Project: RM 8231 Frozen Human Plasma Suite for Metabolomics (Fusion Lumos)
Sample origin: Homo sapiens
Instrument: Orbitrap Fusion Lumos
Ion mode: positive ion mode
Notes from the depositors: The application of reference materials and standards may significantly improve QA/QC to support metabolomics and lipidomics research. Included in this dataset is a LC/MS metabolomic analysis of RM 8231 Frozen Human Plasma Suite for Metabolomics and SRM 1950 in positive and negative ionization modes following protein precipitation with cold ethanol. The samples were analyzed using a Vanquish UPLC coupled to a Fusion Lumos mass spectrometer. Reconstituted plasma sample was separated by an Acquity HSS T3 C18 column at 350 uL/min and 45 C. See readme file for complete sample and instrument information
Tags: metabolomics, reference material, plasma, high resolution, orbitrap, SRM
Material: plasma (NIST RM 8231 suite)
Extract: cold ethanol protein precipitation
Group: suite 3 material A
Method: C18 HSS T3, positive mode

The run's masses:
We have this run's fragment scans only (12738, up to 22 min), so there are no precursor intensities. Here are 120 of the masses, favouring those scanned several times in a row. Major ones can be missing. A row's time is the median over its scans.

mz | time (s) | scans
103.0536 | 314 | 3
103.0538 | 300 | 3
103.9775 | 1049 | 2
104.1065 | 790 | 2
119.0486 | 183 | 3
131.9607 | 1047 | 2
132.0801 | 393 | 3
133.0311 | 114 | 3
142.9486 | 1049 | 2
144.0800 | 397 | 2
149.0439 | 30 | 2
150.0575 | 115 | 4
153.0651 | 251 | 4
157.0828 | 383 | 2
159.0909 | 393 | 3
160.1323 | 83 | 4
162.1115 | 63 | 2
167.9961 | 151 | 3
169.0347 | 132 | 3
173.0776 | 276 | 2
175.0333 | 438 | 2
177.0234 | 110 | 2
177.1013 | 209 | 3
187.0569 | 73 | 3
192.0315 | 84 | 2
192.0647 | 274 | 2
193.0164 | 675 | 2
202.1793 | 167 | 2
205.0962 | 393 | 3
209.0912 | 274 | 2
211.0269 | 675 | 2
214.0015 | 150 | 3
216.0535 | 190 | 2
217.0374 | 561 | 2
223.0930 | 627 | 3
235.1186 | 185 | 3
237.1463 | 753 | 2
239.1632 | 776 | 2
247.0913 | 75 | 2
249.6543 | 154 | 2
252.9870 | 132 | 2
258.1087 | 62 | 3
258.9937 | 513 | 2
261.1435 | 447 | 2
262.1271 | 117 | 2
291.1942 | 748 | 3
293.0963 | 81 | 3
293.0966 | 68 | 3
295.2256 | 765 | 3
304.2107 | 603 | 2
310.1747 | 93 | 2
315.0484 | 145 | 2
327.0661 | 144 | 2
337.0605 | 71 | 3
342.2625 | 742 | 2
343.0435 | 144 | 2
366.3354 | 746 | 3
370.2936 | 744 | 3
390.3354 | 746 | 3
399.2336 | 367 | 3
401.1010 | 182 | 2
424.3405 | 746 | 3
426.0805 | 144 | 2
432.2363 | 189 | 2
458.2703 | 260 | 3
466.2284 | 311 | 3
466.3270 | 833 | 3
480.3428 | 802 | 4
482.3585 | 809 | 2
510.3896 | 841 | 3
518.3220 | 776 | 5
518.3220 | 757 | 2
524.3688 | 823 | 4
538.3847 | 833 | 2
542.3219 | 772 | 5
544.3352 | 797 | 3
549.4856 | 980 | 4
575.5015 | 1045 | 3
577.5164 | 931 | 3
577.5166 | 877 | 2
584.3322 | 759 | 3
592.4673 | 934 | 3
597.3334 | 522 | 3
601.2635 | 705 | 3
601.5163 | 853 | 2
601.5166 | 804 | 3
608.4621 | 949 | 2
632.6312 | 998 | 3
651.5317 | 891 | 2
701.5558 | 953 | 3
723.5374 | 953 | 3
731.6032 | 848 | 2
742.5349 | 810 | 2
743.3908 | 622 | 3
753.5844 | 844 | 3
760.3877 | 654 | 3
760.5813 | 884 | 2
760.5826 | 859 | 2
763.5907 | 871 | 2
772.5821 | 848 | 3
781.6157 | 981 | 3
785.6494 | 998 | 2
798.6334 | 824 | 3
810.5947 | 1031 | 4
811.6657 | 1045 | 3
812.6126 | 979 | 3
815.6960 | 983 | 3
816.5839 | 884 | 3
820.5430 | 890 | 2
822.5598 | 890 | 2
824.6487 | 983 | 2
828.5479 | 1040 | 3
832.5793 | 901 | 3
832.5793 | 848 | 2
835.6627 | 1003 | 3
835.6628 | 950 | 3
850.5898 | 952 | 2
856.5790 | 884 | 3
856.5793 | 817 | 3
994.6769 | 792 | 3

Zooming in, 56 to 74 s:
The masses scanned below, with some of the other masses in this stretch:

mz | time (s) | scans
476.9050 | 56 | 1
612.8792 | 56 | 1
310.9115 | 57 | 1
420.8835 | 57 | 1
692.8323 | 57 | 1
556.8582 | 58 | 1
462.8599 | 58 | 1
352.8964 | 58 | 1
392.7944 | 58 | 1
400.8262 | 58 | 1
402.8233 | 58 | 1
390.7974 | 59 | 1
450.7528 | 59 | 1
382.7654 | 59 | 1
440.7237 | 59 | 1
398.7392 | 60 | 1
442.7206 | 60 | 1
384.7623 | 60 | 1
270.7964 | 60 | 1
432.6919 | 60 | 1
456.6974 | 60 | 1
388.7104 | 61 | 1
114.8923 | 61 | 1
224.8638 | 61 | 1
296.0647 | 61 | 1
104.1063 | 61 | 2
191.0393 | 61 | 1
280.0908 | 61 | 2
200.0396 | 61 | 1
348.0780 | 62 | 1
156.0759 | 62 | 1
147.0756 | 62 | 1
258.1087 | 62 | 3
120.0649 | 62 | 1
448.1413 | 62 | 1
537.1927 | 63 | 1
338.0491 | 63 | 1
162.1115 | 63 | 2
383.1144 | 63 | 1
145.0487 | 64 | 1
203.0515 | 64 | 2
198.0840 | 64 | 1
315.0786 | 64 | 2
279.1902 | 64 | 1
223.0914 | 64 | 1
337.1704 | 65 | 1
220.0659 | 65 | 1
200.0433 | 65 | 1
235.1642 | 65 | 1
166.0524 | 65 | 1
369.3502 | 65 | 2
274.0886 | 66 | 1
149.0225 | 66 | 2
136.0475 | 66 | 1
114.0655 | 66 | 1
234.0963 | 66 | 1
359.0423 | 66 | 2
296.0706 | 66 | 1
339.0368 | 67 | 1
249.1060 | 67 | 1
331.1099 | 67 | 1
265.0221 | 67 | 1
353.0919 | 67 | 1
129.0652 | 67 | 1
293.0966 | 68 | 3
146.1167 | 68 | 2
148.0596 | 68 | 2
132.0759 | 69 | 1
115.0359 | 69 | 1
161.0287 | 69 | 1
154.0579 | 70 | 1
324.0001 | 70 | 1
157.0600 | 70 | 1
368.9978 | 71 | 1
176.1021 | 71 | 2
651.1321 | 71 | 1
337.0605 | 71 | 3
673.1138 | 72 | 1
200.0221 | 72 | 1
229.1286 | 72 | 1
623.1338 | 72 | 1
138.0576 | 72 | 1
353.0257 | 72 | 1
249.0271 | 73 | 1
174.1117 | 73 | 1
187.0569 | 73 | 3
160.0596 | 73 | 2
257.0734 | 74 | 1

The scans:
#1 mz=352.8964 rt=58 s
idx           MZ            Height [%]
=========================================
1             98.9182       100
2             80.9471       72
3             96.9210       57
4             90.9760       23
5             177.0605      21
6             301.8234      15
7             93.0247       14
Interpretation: Reads as inorganic or metal-containing ion. Confidence 0.80.

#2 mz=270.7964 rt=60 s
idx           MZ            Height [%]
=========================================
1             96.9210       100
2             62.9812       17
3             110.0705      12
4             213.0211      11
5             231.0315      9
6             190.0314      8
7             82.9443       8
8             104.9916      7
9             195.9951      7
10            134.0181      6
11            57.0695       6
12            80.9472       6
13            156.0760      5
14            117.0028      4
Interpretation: Likely salt cluster ion: Cl4Na4K+. Confidence 0.93.

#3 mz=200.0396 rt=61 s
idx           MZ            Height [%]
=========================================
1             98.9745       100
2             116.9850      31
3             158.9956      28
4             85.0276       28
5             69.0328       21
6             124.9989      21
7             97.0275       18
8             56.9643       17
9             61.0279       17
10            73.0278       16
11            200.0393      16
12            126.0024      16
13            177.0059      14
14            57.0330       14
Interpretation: No confident formula. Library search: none.

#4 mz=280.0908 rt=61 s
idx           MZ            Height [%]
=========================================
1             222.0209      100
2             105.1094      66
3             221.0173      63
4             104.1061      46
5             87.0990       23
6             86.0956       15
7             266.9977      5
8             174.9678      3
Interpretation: Ion formula C8H20NNaO6P+; adduct and structure open. Some main peaks are unassigned, so the spectrum may be mixed.

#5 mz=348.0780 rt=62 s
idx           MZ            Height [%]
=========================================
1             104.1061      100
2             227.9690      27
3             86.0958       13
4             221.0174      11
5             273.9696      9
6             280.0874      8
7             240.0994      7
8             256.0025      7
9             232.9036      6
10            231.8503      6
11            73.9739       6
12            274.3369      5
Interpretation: Small ions: 104.1061 C5H14NO+, 86.0958 C5H12N+. Possible markers: 104.1061 (choline). Ranked ion formulas (unconfirmed): C10H24NO6P2S+ 0.09. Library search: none.

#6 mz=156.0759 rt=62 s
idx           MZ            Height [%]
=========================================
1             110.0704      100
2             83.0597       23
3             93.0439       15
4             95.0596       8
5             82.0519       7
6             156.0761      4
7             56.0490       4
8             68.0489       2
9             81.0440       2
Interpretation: C6H9N3O2, seen as [M+H]+. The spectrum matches histidine, NC(Cc1c[nH]cn1)C(=O)O (MSI level 2).
Peak assignments:
- 56.0490 C3H6N+ (C3H4N2O2 lost)
- 68.0489 C4H6N+ (C2H4N2O2 lost)
- 81.0440 C4H5N2+ (*Cc1c[nH]cn1)
- 83.0597 C4H7N2+ (*Cc1c[nH]cn1)
- 93.0439 C5H5N2+ (CH5NO2 lost)
- 95.0596 C5H7N2+ (CH3NO2 lost)
- 110.0704 C5H8N3+ histidine immonium
- 156.0761 C6H10N3O2+ precursor

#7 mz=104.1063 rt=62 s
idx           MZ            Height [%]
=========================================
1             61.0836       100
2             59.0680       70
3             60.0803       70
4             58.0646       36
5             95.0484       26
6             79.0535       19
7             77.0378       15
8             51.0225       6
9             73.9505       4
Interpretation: Ion formula C5H14NO+; adduct and structure open. Possibly formed in the source. Some main peaks are unassigned, so the spectrum may be mixed.

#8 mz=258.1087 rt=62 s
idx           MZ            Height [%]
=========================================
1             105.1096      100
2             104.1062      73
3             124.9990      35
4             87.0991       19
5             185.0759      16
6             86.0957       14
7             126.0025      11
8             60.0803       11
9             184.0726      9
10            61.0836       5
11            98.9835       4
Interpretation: Ion formula C8H21NO6P+; adduct and structure open.

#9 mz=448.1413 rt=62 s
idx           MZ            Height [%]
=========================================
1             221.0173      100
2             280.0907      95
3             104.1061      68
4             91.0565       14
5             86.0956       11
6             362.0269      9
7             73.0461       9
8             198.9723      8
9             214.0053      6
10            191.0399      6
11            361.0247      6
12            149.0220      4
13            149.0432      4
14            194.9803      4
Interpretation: Small ions: 104.1061 C5H14NO+, 86.0956 C5H12N+. Possible markers: 104.1061 (choline). No confident formula. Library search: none.

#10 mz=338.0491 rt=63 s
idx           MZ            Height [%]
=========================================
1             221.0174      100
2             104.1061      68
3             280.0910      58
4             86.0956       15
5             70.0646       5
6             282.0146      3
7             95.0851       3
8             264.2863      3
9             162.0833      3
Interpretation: Small ions: 104.1061 C5H14NO+, 86.0956 C5H12N+. Possible markers: 104.1061 (choline), 86.0956 (leucine or isoleucine immonium). No confident formula. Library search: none.

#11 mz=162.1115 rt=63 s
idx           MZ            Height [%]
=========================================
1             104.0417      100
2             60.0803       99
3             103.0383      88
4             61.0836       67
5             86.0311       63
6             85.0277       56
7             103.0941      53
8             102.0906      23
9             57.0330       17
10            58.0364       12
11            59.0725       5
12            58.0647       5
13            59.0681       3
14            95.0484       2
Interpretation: Ion formula C7H16NO3+; adduct and structure open. Some main peaks are unassigned, so the spectrum may be mixed.

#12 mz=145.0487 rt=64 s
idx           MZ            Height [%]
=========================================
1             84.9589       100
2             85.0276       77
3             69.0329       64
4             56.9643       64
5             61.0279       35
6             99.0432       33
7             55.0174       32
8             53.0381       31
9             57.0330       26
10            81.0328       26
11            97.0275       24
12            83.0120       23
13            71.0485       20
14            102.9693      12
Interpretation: Ion formula C6H9O4+; adduct and structure open. Confidence 1.00.
Peak assignments:
- 53.0381 C4H5+ (C2H4O4 lost)
- 55.0174 C3H3O+ (C3H6O3 lost)
- 57.0330 C3H5O+ (C3H4O3 lost)
- 61.0279 C2H5O2+ (C4H4O2 lost)
- 69.0329 C4H5O+ (C2H4O3 lost)
- 71.0485 C4H7O+ (C2H2O3 lost)
- 81.0328 C5H5O+ (CH2O2 + H2O lost)
- 83.0120 C4H3O2+ (C2H6O2 lost)
- 85.0276 C4H5O2+ (C2H4O2 lost)
- 97.0275 C5H5O2+ (CH4O2 lost)
- 99.0432 C5H7O2+ (CH2O2 lost)

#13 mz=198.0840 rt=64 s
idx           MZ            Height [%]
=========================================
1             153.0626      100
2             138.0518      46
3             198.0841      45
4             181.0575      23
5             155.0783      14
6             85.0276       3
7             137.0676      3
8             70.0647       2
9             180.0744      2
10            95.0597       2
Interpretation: Neutral formula C6H13N3O3 ([M+Na]+); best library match Citrulline, SMILES NC(=O)NCCCC(N)C(=O)O.
Peak assignments:
- 137.0676 C5H10N2NaO+ (CH3NO2 lost)
- 138.0518 C5H9NNaO2+ (CH4N2O lost)
- 153.0626 C5H10N2NaO2+ (CH3NO lost)
- 155.0783 C5H12N2NaO2+ (HNCO lost)
- 181.0575 C6H10N2NaO3+ (NH3 lost)
- 198.0841 C6H13N3NaO3+ precursor

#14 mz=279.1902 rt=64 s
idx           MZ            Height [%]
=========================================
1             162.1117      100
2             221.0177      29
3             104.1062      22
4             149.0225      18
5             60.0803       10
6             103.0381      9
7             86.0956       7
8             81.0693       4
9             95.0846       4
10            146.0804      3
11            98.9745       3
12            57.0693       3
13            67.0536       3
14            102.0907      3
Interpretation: Small ions: 162.1117 C7H16NO3+, 104.1062 C5H14NO+, 103.0381 C4H7O3+, 86.0956 C5H12N+, 60.0803 C3H10N+. Possible markers: 104.1062 (choline). Ranked ion formulas (unconfirmed): C12H27N2O5+ 0.36. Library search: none.

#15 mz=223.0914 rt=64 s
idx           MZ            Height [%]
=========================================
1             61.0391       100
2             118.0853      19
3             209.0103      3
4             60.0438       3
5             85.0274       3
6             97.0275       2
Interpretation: [M+H]+ of C7H14N2O6; best candidate, uncertain: NC(=O)NC1OC(CO)C(O)C(O)C1O. Confidence 0.68.
Structure candidates for C7H14N2O6 [M+H]+, most likely first:
- NC(=O)NC1OC(CO)C(O)C(O)C1O (0.68)
- N=C(N)OC1OC(CO)C(O)C(O)C1O (in silico) (0.03)
- not listed (0.29)
Peak assignments:
- 118.0853 C5H12NO2+ (C2H3NO4 lost)

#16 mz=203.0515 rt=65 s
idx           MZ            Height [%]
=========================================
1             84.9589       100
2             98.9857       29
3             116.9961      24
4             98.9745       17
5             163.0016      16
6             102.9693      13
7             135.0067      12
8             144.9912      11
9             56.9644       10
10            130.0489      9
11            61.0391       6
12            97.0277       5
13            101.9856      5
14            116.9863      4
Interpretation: Likely calcium adduct ion: CaC6H15N2OS+. Confidence 0.66.

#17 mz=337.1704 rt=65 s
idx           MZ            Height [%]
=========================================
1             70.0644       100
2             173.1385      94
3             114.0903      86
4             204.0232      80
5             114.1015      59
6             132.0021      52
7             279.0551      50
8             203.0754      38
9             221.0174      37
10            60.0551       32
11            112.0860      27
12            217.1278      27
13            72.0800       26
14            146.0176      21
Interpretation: Small ions: 173.1385 C7H17N4O+, 114.1015 C5H12N3+, 114.0903 C6H12NO+, 112.0860 C5H10N3+, 72.0800 C4H10N+, 70.0644 C4H8N+. Possible markers: 70.0644 (proline immonium). Ranked ion formulas (unconfirmed): C12H25N4O7+ 0.13. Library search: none.

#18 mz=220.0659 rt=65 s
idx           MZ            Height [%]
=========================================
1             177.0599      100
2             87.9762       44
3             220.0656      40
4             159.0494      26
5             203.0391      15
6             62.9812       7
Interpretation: Elutes with scan 13, and together they fit one molecule, C6H13N3O3, as [M+Na]+ there and [M+2Na-H]+ here. Going by this scan only: Losses from the precursor: NH3 to 203.0391, HNCO to 177.0599. No confident formula. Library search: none.

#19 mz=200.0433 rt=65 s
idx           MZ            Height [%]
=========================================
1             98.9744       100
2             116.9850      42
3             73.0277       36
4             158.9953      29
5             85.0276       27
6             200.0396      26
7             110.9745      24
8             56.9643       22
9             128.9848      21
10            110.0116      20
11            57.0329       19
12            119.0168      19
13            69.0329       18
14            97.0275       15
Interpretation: Likely calcium adduct ion: CaC4H13N2O3Na+. Confidence 0.63.

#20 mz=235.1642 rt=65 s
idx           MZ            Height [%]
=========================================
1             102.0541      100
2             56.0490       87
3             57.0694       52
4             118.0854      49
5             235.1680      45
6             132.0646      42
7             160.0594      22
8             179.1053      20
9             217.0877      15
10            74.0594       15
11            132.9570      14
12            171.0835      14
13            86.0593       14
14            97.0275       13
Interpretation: Ion formula probably C10H23N2O4+. Confidence 0.71.
Peak assignments:
- 56.0490 C3H6N+ (C7H17NO4 lost)
- 57.0694 C4H9+ (C6H14N2O4 lost)
- 74.0594 C3H8NO+ (C7H15NO3 lost)
- 86.0593 C4H8NO+ (C6H15NO3 lost)
- 97.0275 C5H5O2+
- 102.0541 C4H8NO2+ (C6H15NO2 lost)
- 118.0854 C5H12NO2+ (C5H11NO2 lost)
- 132.0646 C5H10NO3+ (C5H13NO lost)

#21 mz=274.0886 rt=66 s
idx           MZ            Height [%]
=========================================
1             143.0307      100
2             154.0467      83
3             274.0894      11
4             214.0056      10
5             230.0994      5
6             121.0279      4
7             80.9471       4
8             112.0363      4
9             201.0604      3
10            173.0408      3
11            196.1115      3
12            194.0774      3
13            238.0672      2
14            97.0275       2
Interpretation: [M+Na]+ of C9H17NO7, probably CC(NC(C=O)C(O)C(O)C(O)CO)C(=O)O. Confidence 0.81.
Structure candidates for C9H17NO7 [M+Na]+, most likely first:
- CC(NC(C=O)C(O)C(O)C(O)CO)C(=O)O (0.81)
- CC(NC1C(O)OC(CO)C(O)C1O)C(=O)O (in silico) (0.03)
- not listed (0.16)
Peak assignments:
- 121.0279 C7H5O2+
- 143.0307 C4H8NaO4+ (C5H9NO3 lost)
- 154.0467 C5H9NNaO3+ (C4H8O4 lost)
- 274.0894 C9H17NNaO7+ precursor

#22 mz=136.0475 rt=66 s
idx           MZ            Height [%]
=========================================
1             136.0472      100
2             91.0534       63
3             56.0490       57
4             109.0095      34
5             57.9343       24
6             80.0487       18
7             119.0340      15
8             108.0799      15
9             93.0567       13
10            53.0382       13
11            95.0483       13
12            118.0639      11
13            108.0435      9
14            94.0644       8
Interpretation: Ion formula C4H7N3NaO+; adduct and structure open. This ion alone may not settle the call.

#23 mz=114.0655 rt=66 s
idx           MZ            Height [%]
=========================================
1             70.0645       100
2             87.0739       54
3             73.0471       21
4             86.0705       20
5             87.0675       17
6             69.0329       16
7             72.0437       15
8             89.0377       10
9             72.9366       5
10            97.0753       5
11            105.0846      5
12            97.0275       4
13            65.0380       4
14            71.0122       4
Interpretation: Ion formula C4H8N3O+; adduct and structure open. This scan alone may not settle the call.

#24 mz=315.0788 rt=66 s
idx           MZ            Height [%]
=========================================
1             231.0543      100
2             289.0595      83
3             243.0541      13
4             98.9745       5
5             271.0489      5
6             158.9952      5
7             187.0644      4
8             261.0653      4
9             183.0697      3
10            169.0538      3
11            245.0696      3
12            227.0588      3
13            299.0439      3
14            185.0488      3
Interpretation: Ion formula C10H16N2NaO8+; adduct and structure open. This scan alone may not settle the call. Some main peaks are unassigned, so the spectrum may be mixed.

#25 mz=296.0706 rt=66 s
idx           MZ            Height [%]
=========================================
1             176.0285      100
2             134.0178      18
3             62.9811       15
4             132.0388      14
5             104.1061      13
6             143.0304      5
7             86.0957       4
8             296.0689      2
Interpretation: Comes out with scan 21, and the two masses fit one molecule, C9H17NO7, as [M+Na]+ there and [M+2Na-H]+ here. From this scan alone: Losses from the precursor: C6H10O5 to 134.0178. No confident formula. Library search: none.

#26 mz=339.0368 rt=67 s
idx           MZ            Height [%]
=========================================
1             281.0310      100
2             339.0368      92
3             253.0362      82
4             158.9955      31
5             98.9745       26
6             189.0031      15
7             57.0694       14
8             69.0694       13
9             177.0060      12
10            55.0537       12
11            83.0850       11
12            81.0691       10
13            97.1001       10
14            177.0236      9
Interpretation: Losses from the precursor: C3H2O3 to 253.0362. Small ions: 97.1001 C7H13+, 83.0850 C6H11+, 81.0691 C6H9+, 69.0694 C5H9+, 57.0694 C4H9+, 55.0537 C4H7+. No confident formula. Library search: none.

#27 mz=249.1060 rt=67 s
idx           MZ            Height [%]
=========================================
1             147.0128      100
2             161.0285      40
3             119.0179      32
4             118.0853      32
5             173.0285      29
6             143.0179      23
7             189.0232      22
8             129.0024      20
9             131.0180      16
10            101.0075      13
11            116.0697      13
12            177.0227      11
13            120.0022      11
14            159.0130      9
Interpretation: Small ions: 118.0853 C5H12NO2+, 116.0697 C5H10NO2+. No confident formula. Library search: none.

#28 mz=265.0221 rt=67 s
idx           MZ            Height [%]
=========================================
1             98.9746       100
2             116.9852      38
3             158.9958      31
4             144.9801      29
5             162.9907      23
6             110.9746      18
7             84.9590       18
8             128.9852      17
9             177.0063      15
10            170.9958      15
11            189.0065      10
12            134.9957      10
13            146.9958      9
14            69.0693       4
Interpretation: Likely calcium adduct ion: CaC7H13O8+. Confidence 0.97.

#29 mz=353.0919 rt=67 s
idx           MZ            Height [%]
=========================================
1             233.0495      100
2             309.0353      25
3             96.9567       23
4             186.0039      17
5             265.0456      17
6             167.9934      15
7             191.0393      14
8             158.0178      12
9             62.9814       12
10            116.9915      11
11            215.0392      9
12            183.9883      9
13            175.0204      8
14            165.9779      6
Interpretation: Likely calcium adduct ion: CaC12H25O7S+. Confidence 0.65.

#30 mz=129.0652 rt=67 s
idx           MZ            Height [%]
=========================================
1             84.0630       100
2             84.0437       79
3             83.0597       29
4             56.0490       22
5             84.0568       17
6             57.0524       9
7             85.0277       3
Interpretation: Ion formula C5H9N2O2+; adduct and structure open. Confidence 1.00.
Peak assignments:
- 56.0490 C3H6N+ (C2H3NO2 lost)
- 83.0597 C4H7N2+ (CH2O2 lost)
- 84.0437 C4H6NO+ (CH3NO lost)

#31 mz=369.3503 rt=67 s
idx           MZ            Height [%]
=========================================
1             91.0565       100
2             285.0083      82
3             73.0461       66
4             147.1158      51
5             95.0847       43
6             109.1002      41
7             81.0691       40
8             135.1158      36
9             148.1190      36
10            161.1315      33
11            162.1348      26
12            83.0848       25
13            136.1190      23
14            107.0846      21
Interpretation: Ion formula C27H45+; adduct and structure open. This scan alone may not settle the call. Confidence 0.98.
Structure candidates, most likely first:
- Cholestan-3-One, CC(C)CCCC(C)C1CCC2C3CCC4CC(=O)CCC4(C)C3CCC12C as [M+H-H2O]+ (0.16)
- 5-beta-cholestan-3-beta,6-beta-diol, CC(C)CCCC(C)C1CCC2C3CC(O)C4CC(O)CCC4(C)C3CCC12C as [M+H-2H2O]+ (0.06)
- 5beta-cholestane-3alpha,7alpha-diol, CC(C)CCCC(C)C1CCC2C3C(O)CC4CC(O)CCC4(C)C3CCC12C as [M+H-2H2O]+ (0.06)
- 5alpha-Hydroxycholesterol, CC(C)CCCC(C)C1CCC2C3CCC4(O)CC(O)CCC4(C)C3CCC12C as [M+H-2H2O]+ (0.05)
- CC(C)CCCC(C)C1CCC2C3CCC4CC(O)CC(O)C4(C)C3CCC12C as [M+H-2H2O]+ (0.05)
- not listed (0.62)
Peak assignments:
- 81.0691 C6H9+
- 83.0848 C6H11+
- 95.0847 C7H11+
- 107.0846 C8H11+
- 109.1002 C8H13+
- 135.1158 C10H15+
- 147.1158 C11H15+
- 161.1315 C12H17+

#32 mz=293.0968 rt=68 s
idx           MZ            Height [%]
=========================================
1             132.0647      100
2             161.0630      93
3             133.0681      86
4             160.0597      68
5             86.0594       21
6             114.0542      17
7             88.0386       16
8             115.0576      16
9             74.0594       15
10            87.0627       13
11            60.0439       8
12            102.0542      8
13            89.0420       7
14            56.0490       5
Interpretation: [M+H]+ of C10H16N2O8, probably EDTA, O=C(O)CN(CCN(CC(=O)O)CC(=O)O)CC(=O)O. Confidence 0.90. Likely class: Carboxylic acids and derivatives.
Structure candidates for C10H16N2O8 [M+H]+, most likely first:
- EDTA, O=C(O)CN(CCN(CC(=O)O)CC(=O)O)CC(=O)O (0.90)
- not listed (0.10)
Peak assignments:
- 56.0490 C3H6N+
- 60.0439 C2H6NO+
- 74.0594 C3H8NO+
- 86.0594 C4H8NO+
- 88.0386 C3H6NO2+
- 102.0542 C4H8NO2+ (C6H9NO6 lost)
- 114.0542 C5H8NO2+ (C5H9NO6 lost)
- 132.0647 C5H10NO3+ (C5H7NO5 lost)
- 160.0597 C6H10NO4+ (*CCN(CC(=O)O)CC(=O)O)

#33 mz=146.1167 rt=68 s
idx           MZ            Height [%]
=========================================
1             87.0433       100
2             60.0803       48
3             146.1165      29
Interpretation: [M]+ of C7H16NO2; best candidate, uncertain: Deoxycarnitine, C[N+](C)(C)CCCC(=O)O. Confidence 0.67.
Structure candidates for C7H16NO2 [M]+, most likely first:
- Deoxycarnitine, C[N+](C)(C)CCCC(=O)O (0.67)
- Acetylcholine, CC(=O)OCC[N+](C)(C)C (0.16)
- not listed (0.17)
Peak assignments:
- 60.0803 C3H10N+ (C4H6O2 lost)
- 87.0433 C4H7O2+ (C3H9N lost)
- 146.1165 C7H16NO2+ precursor

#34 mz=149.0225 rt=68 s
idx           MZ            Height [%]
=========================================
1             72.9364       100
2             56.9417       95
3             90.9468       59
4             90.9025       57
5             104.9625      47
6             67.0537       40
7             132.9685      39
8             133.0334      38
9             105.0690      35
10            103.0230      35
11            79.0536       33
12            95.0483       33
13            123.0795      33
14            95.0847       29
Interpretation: Ion formula probably C8H5O3+. This scan alone may not settle the call. Some main peaks are unassigned, so the spectrum may be mixed.

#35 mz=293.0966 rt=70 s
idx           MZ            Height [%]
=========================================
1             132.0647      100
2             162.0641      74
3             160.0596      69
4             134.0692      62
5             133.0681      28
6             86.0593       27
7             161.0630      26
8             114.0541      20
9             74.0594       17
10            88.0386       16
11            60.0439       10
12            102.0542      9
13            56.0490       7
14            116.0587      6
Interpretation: [M+H]+ of C10H16N2O8, probably EDTA, O=C(O)CN(CCN(CC(=O)O)CC(=O)O)CC(=O)O. Confidence 0.85.
Structure candidates for C10H16N2O8 [M+H]+, most likely first:
- EDTA, O=C(O)CN(CCN(CC(=O)O)CC(=O)O)CC(=O)O (0.85)
- not listed (0.15)
Peak assignments:
- 56.0490 C3H6N+
- 60.0439 C2H6NO+
- 74.0594 C3H8NO+
- 86.0593 C4H8NO+
- 88.0386 C3H6NO2+
- 102.0542 C4H8NO2+ (C6H9NO6 lost)
- 114.0541 C5H8NO2+ (C5H9NO6 lost)
- 132.0647 C5H10NO3+ (C5H7NO5 lost)
- 160.0596 C6H10NO4+ (*CCN(CC(=O)O)CC(=O)O)

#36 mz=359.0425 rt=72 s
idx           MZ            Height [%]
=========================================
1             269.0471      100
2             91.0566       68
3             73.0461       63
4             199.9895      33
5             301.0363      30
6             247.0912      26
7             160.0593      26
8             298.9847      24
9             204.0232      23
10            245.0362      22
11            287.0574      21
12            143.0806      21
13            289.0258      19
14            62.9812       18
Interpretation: Small ions: 143.0806 C6H11N2O2+. No confident formula. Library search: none.

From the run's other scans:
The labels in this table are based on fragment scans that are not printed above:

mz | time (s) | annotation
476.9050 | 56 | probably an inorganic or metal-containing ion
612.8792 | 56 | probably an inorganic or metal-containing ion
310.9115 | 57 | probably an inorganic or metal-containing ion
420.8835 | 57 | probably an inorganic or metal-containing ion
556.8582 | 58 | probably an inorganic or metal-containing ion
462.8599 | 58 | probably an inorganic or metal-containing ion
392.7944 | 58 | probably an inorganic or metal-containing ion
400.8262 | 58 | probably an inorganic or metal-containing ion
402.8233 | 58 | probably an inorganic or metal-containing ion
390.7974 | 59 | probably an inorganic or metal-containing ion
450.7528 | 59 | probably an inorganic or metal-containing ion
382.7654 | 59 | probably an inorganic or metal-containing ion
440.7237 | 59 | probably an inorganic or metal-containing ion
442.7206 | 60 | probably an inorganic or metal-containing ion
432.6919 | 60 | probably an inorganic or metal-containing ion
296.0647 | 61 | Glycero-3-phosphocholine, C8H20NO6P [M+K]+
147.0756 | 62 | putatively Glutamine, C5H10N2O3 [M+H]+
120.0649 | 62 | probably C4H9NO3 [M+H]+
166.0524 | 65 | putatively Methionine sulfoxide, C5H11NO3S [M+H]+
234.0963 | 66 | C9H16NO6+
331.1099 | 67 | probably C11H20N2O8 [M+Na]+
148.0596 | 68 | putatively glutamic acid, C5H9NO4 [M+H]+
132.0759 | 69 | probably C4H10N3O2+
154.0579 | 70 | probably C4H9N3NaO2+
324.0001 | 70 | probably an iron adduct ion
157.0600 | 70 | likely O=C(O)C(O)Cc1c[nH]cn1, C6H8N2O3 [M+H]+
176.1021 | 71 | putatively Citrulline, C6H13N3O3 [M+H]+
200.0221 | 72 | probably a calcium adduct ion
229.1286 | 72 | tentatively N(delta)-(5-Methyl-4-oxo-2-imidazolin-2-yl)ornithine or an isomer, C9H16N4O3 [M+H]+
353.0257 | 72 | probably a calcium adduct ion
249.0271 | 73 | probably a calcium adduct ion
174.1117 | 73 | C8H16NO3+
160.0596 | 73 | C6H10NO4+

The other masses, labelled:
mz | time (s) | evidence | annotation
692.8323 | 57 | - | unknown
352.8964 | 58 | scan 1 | probably an inorganic or metal-containing ion
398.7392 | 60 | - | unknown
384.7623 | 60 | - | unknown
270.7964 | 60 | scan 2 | probably a salt cluster ion
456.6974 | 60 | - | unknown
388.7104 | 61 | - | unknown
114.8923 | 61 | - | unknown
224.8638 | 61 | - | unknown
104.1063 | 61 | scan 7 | probably C5H14NO+ (the spectrum may be mixed)
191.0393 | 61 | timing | probably [M+2Na-H]+ of the molecule that gives 147.0756 (putatively Glutamine)
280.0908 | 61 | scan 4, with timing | probably [M+Na]+ of the molecule that gives 296.0647 (Glycero-3-phosphocholine)
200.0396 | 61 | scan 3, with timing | probably [M+2Na-H]+ of the molecule that gives 156.0759 (putatively histidine)
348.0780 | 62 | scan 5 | unknown
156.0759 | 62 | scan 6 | putatively histidine, C6H9N3O2 [M+H]+
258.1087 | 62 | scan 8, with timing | probably [M+H]+ of the molecule that gives 296.0647 (Glycero-3-phosphocholine)
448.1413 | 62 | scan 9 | unknown
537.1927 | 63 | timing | probably [2M+Na]+ of the molecule that gives 296.0647 (Glycero-3-phosphocholine)
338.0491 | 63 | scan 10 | unknown
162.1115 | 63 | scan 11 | probably C7H16NO3+ (the spectrum may be mixed)
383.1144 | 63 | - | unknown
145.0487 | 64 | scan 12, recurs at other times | C6H9O4+ (perhaps background, or a peak's tail)
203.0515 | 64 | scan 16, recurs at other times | probably a calcium adduct ion (perhaps background, or a peak's tail)
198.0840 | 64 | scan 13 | putatively Citrulline, C6H13N3O3 [M+Na]+
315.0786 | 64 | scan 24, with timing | probably [M+Na]+ of the molecule that gives 293.0966 (likely EDTA), usually a lab contaminant
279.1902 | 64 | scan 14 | unknown
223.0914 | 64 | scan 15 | tentatively NC(=O)NC1OC(CO)C(O)C(O)C1O, C7H14N2O6 [M+H]+
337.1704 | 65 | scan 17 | unknown
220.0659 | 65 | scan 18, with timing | probably [M+2Na-H]+ of the molecule that gives 198.0840 (putatively Citrulline)
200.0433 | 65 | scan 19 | probably a calcium adduct ion
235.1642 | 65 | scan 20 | tentatively C10H23N2O4+
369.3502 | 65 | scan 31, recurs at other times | probably C27H45+ (perhaps background, or a peak's tail)
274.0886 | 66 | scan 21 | likely CC(NC(C=O)C(O)C(O)C(O)CO)C(=O)O, C9H17NO7 [M+Na]+
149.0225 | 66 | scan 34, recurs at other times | tentatively C8H5O3+ (the spectrum may be mixed) (perhaps background, or a peak's tail)
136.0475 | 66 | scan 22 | probably C4H7N3NaO+
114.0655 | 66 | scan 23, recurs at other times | probably C4H8N3O+ (perhaps background, or a peak's tail)
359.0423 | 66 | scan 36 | unknown
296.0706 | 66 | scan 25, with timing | probably [M+2Na-H]+ of the molecule that gives 274.0886 (likely CC(NC(C=O)C(O)C(O)C(O)CO)C(=O)O)
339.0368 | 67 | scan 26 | unknown
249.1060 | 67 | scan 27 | unknown
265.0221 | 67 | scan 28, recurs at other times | probably a calcium adduct ion (perhaps background, or a peak's tail)
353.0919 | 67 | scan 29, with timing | probably [M+2Na-H]+ of the molecule that gives 331.1099 (C11H20N2O8)
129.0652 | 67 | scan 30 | C5H9N2O2+
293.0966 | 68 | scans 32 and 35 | likely EDTA, C10H16N2O8 [M+H]+, usually a lab contaminant
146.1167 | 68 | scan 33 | tentatively Deoxycarnitine, C7H16NO2 [M]+
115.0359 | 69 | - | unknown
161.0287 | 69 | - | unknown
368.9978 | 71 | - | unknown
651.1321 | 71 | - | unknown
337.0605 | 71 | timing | probably [M+2Na-H]+ of the molecule that gives 293.0966 (likely EDTA), usually a lab contaminant
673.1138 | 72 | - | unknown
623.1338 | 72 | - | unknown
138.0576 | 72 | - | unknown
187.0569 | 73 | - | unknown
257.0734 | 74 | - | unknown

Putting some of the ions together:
- At 61 s, 4 masses probably come from one molecule, Glycero-3-phosphocholine (C8H20NO6P): 296.0647 [M+K]+, 258.1087 [M+H]+, 280.0908 [M+Na]+ and 537.1927 [2M+Na]+.
- At 62 s, 2 masses probably come from one molecule, putatively histidine (C6H9N3O2): 156.0759 [M+H]+ and 200.0396 [M+2Na-H]+.
- At 62 s, 2 masses probably come from one molecule, putatively Glutamine (C5H10N2O3): 147.0756 [M+H]+ and 191.0393 [M+2Na-H]+.
- At 64 s, 2 masses probably come from one molecule, putatively Citrulline (C6H13N3O3): 198.0840 [M+Na]+ and 220.0659 [M+2Na-H]+.
- At 66 s, 2 masses probably come from one molecule, likely CC(NC(C=O)C(O)C(O)C(O)CO)C(=O)O (C9H17NO7): 274.0886 [M+Na]+ and 296.0706 [M+2Na-H]+.
- At 67 s, 2 masses probably come from one molecule, C11H20N2O8: 331.1099 [M+Na]+ and 353.0919 [M+2Na-H]+.
- At 68 s, 3 masses probably come from one molecule, likely EDTA (C10H16N2O8), usually a lab contaminant: 293.0966 [M+H]+, 315.0786 [M+Na]+ and 337.0605 [M+2Na-H]+.